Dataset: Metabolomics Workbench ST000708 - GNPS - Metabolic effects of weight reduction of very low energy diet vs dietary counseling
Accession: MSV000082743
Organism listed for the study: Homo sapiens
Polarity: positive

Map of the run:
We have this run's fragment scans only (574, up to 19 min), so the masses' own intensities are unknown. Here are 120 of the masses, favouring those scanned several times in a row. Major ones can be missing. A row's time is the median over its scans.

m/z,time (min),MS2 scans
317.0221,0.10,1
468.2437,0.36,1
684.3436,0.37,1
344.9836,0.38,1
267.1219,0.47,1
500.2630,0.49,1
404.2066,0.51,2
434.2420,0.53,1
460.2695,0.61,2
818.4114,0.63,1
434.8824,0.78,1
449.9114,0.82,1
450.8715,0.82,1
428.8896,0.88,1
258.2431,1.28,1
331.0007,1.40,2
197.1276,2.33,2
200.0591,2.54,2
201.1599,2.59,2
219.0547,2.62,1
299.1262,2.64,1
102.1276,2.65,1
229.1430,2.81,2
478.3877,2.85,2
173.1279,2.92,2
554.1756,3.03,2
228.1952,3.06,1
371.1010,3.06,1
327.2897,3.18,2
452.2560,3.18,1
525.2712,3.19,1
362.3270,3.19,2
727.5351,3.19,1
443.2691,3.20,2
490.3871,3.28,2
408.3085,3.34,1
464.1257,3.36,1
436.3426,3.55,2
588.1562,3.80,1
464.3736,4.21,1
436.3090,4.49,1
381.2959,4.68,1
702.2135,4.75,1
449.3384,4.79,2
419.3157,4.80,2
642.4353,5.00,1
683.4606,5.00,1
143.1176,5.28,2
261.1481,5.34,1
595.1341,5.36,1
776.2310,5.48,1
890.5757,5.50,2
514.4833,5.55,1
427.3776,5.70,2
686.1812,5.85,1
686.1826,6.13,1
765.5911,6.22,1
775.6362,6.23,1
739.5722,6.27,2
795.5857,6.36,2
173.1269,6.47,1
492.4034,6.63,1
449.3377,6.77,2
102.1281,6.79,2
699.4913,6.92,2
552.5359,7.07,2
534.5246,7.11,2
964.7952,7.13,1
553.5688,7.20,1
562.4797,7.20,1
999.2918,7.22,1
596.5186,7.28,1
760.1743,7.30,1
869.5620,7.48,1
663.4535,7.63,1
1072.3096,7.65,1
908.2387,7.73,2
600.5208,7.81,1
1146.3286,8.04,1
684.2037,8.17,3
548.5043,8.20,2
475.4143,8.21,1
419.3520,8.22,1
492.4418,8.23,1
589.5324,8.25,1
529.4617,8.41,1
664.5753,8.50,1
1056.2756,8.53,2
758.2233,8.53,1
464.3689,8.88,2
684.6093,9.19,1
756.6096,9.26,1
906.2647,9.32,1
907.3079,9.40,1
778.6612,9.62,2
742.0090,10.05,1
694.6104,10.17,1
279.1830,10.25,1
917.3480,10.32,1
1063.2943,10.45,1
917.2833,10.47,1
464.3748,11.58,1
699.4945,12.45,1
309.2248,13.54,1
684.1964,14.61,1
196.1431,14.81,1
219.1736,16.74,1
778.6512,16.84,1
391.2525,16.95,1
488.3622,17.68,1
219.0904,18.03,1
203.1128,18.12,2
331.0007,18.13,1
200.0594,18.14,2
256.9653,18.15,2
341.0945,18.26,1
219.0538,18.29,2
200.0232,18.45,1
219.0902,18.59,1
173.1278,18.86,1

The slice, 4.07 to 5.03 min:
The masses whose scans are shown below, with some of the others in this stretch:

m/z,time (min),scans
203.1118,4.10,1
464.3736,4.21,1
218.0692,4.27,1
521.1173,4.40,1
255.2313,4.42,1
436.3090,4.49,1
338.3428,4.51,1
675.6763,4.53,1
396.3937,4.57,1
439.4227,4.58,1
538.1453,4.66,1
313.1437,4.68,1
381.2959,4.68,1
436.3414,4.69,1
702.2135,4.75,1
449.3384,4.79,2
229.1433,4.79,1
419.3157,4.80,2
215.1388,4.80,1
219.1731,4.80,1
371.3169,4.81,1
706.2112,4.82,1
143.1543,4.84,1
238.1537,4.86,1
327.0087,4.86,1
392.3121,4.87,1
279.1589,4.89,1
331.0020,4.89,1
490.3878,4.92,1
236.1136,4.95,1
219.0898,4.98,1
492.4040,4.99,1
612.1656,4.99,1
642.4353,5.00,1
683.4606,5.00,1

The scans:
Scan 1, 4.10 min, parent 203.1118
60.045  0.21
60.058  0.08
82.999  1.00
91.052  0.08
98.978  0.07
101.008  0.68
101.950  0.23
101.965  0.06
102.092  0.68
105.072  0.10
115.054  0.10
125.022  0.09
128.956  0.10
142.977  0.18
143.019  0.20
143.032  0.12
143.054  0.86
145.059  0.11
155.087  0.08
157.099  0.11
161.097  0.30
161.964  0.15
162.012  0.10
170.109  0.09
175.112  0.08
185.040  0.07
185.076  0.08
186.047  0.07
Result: Small ions: 145.059 C5H9N2O3+, 60.045 C2H6NO+.

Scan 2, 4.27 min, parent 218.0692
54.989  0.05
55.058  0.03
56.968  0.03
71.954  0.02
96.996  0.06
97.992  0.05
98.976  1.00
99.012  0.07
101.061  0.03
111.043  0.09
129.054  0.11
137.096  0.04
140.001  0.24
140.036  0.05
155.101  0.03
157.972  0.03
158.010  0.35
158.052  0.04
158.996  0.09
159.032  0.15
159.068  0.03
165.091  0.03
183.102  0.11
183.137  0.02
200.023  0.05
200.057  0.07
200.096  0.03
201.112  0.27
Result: Probably not a sample metabolite as such: calcium adduct ion, CaC7H16NO4+.

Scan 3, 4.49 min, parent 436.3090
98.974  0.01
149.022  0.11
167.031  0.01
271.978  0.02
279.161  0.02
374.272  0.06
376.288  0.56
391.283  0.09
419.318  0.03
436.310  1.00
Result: Formula candidates: C22H46NO5S+ 0.53. Under C22H46NO5S+: assigned product ions: 391.283 C21H43O4S+, 376.288 C20H42NO3S+, 374.272 C20H40NO3S+. Mass differences fit C2H4O2 to 376.288.

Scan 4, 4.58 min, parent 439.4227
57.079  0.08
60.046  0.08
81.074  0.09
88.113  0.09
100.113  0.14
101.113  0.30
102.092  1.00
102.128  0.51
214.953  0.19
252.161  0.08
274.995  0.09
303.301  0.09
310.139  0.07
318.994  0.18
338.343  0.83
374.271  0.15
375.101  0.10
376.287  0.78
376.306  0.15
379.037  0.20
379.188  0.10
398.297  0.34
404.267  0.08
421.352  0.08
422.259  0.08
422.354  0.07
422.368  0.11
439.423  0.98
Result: Small ions: 102.128 C6H16N+, 100.113 C6H14N+, 88.113 C5H14N+.

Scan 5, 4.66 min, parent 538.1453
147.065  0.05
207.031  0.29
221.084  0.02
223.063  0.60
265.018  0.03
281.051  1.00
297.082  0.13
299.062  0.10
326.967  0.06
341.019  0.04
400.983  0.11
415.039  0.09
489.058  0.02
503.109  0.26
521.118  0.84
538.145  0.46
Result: Mass differences fit NH3 to 521.118, H2O + NH3 to 503.109.

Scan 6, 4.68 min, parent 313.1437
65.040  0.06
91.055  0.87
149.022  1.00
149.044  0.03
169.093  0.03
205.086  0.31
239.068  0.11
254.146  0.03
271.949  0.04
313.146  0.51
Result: Small ions: 91.055 C7H7+, 65.040 C5H5+. Possible markers: 91.055 (benzyl or tropylium).

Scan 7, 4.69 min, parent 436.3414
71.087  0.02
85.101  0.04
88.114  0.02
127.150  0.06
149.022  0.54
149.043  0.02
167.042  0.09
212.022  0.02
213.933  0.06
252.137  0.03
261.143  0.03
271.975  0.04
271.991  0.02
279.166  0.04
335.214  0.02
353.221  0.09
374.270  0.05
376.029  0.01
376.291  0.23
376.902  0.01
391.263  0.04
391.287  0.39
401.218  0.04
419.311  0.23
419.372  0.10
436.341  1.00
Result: Tentatively Diisononyl phthalate, CC(C)CCCCCCOC(=O)c1ccccc1C(=O)OCCCCCCC(C)C or a related isomer (C26H42O4, [M+NH4]+). Another ion of the same compound would help confirm this.
Fragment ions:
  85.101: C6H13+
  149.022: C8H5O3+
  374.270: C23H36NO3+
  391.287: C24H39O4+ loss of C2H7N
  419.311: C26H43O4+ loss of NH3
  436.341: C26H46NO4+ precursor

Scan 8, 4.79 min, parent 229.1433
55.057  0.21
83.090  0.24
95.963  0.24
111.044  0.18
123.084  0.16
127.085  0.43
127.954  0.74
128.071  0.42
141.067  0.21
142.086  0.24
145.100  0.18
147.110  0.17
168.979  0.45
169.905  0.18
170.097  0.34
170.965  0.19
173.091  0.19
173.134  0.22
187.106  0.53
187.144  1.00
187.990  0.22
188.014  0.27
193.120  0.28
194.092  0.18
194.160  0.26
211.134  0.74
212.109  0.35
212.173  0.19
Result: Mass differences fit 2 H2O to 193.120. Small ions: 170.097 C12H12N+.

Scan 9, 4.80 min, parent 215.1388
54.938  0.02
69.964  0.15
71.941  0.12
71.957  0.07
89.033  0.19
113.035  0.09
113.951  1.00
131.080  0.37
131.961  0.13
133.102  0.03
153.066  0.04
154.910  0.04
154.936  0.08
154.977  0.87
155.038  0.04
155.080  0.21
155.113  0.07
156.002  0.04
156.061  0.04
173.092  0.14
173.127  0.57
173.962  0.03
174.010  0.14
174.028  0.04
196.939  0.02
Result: Tentative composition C10H19N2O3+. Another ion of the same compound would help confirm this. Some main peaks are unassigned, so the spectrum may be mixed.

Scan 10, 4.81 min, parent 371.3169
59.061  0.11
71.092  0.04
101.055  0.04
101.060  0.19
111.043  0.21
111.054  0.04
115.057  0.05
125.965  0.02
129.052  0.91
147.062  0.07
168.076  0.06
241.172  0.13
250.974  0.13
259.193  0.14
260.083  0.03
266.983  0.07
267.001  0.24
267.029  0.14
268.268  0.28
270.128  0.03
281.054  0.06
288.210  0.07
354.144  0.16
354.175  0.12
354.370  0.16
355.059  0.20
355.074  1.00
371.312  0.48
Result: Tentative composition C22H43O4+. A better scan would help confirm this. Some main peaks are unassigned, so the spectrum may be mixed.

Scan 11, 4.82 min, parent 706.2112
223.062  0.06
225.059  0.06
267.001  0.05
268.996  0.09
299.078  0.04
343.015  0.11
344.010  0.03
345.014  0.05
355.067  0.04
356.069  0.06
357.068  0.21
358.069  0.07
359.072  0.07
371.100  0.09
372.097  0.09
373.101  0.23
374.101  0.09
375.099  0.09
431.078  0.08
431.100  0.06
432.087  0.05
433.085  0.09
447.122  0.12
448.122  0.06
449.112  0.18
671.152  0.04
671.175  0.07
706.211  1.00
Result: Formula candidates: C29H41NO17P+ 0.11. Mass differences fit H2O + NH3 to 671.175.

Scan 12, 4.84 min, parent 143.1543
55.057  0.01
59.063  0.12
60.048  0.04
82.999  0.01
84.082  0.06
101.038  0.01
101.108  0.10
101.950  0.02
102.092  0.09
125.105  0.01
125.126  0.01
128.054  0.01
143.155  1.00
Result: C8H19N2+; most likely C8H18N2 as [M+H]+. No structure assigned.

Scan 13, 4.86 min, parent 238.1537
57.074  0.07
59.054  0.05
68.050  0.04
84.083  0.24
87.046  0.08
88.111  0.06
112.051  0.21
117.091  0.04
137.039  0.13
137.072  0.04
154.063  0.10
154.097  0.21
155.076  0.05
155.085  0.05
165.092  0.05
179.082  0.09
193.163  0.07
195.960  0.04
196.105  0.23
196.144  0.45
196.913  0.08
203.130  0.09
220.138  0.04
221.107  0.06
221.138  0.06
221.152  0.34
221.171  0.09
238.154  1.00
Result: Mass differences fit C2H2O to 196.144, C3H6 to 196.105. Small ions: 88.111 C5H14N+, 68.050 C4H6N+.

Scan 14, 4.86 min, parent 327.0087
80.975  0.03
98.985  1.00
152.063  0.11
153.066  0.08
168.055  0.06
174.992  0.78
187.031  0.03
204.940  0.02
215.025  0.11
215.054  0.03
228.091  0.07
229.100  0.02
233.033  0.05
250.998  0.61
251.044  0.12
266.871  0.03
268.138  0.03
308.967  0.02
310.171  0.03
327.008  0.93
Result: C9H19Cl3O4P+; most likely C9H18Cl3O4P as [M+H]+. No structure assigned. Likely class: Organic phosphoric acids and derivatives.
Possible structures for C9H18Cl3O4P [M+H]+ (probability):
  0.15 Tris(1-chloro-2-propyl)phosphate, CC(CCl)OP(=O)(OC(C)CCl)OC(C)CCl
  0.03 Tris(3-chloropropyl) phosphate, O=P(OCCCCl)(OCCCCl)OCCCCl
  0.82 not listed

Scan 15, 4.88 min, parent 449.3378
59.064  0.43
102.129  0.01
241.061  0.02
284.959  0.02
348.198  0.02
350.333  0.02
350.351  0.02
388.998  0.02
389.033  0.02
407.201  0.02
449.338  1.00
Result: Ion formula C29H46NaO2+; adduct and structure open. Another ion of the same compound would help confirm this.

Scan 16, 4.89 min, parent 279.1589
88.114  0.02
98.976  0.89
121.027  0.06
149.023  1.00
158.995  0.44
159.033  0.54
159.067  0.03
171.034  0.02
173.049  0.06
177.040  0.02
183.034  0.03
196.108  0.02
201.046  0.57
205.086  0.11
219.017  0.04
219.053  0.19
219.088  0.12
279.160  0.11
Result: Probably not a sample metabolite as such: calcium adduct ion, CaC10H27N2O4+.

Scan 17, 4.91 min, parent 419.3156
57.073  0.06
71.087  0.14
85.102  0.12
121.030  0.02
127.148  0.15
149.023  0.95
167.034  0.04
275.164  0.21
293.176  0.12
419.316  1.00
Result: Likely Diisononyl phthalate, CC(C)CCCCCCOC(=O)c1ccccc1C(=O)OCCCCCCC(C)C or a close isomer (C26H42O4, [M+H]+). Likely class: Benzene and substituted derivatives.
Possible structures for C26H42O4 [M+H]+ (probability):
  0.44 Diisononyl phthalate, CC(C)CCCCCCOC(=O)c1ccccc1C(=O)OCCCCCCC(C)C
  0.08 Bis(3,5,5-trimethylhexyl) phthalate, CC(CCOC(=O)c1ccccc1C(=O)OCCC(C)CC(C)(C)C)CC(C)(C)C
  0.48 not listed
Fragment ions:
  85.102: C6H13+
  127.148: C9H19+
  149.023: C8H5O3+
  167.034: C8H7O4+
  275.164: C17H23O3+ loss of C9H20O
  293.176: C17H25O4+ loss of C9H18
  419.316: C26H43O4+ precursor

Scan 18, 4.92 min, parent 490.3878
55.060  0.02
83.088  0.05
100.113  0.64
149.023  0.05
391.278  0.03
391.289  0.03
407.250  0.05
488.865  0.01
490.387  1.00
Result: C30H52NO4+; most likely C30H51NO4 as [M+H]+. No structure assigned.
Fragment ions:
  100.113: C6H14N+
  149.023: C8H5O3+
  490.387: C30H52NO4+ precursor

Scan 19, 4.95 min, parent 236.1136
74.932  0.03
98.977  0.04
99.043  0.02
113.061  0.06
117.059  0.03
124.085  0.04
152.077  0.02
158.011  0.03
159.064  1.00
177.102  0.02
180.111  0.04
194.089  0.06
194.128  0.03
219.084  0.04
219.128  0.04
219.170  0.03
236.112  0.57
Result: Likely triacetin, CC(=O)OCC(COC(C)=O)OC(C)=O or a close isomer (C9H14O6, [M+NH4]+).
Possible structures for C9H14O6 [M+NH4]+ (probability):
  0.39 triacetin, CC(=O)OCC(COC(C)=O)OC(C)=O
  0.61 not listed
Fragment ions:
  113.061: C6H9O2+ loss of C3H9NO4
  159.064: C7H11O4+ loss of C2H7NO2
  219.084: C9H15O6+ loss of NH3
  236.112: C9H18NO6+ precursor

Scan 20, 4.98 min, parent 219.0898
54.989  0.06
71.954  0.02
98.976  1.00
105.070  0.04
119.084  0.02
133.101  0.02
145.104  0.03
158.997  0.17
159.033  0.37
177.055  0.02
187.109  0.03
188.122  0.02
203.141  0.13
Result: Likely metal adduct ion.

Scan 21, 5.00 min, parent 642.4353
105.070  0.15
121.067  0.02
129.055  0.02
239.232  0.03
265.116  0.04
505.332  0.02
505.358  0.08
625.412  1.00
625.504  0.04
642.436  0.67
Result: Tentative composition C38H60NO7+.
Possible structures for C38H56O7 [M+NH4]+ (probability):
  0.10 CCCCCCCCCCCCCCCC(=O)OCC(O)C1OC(c2ccc(C)cc2)OC2COC(c3ccc(C)cc3)OC21 (in silico)
  0.90 not listed
Fragment ions:
  105.070: C8H9+
  625.412: C38H57O7+ loss of NH3
  642.436: C38H60NO7+ precursor

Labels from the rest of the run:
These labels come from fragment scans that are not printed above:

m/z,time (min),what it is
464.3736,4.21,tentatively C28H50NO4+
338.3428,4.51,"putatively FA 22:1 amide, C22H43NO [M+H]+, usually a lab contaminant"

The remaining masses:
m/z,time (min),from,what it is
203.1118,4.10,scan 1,unassigned
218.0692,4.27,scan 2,probably a calcium adduct ion
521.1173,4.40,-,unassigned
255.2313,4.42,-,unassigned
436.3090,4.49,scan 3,unassigned
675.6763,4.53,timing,"probably [2M+H]+ of the molecule that gives 338.3428 (putatively FA 22:1 amide), usually a lab contaminant"
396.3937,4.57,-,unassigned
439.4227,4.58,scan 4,unassigned
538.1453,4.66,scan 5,unassigned
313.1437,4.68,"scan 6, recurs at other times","unassigned (perhaps background, or a peak's tail)"
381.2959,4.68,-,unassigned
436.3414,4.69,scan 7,"tentatively Diisononyl phthalate or an isomer, C26H42O4 [M+NH4]+, usually a lab contaminant"
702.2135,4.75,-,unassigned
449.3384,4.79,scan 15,probably C29H46NaO2+
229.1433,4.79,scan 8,unassigned
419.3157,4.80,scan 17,"likely Diisononyl phthalate or an isomer, C26H42O4 [M+H]+, usually a lab contaminant"
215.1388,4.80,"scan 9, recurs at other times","tentatively C10H19N2O3+ (the spectrum may be mixed) (perhaps background, or a peak's tail)"
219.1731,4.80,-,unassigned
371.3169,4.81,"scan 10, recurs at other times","tentatively C22H43O4+ (the spectrum may be mixed) (perhaps background, or a peak's tail)"
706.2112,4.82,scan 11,unassigned
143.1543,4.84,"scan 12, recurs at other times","probably C8H18N2 [M+H]+ (perhaps background, or a peak's tail)"
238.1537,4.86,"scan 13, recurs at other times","unassigned (perhaps background, or a peak's tail)"
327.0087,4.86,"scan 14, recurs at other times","probably C9H18Cl3O4P [M+H]+ (perhaps background, or a peak's tail)"
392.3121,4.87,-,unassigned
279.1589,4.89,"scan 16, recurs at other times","probably a calcium adduct ion (perhaps background, or a peak's tail)"
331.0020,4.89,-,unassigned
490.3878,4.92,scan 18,probably C30H51NO4 [M+H]+
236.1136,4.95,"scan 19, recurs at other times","likely triacetin or an isomer, C9H14O6 [M+NH4]+ (perhaps background, or a peak's tail)"
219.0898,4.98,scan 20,probably a metal adduct ion
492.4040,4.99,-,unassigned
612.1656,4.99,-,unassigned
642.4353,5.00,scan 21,tentatively C38H60NO7+
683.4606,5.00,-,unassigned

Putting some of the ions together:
- At 4.51 min, 2 masses probably come from one molecule, putatively FA 22:1 amide (C22H43NO), usually a lab contaminant: 338.3428 [M+H]+ and 675.6763 [2M+H]+.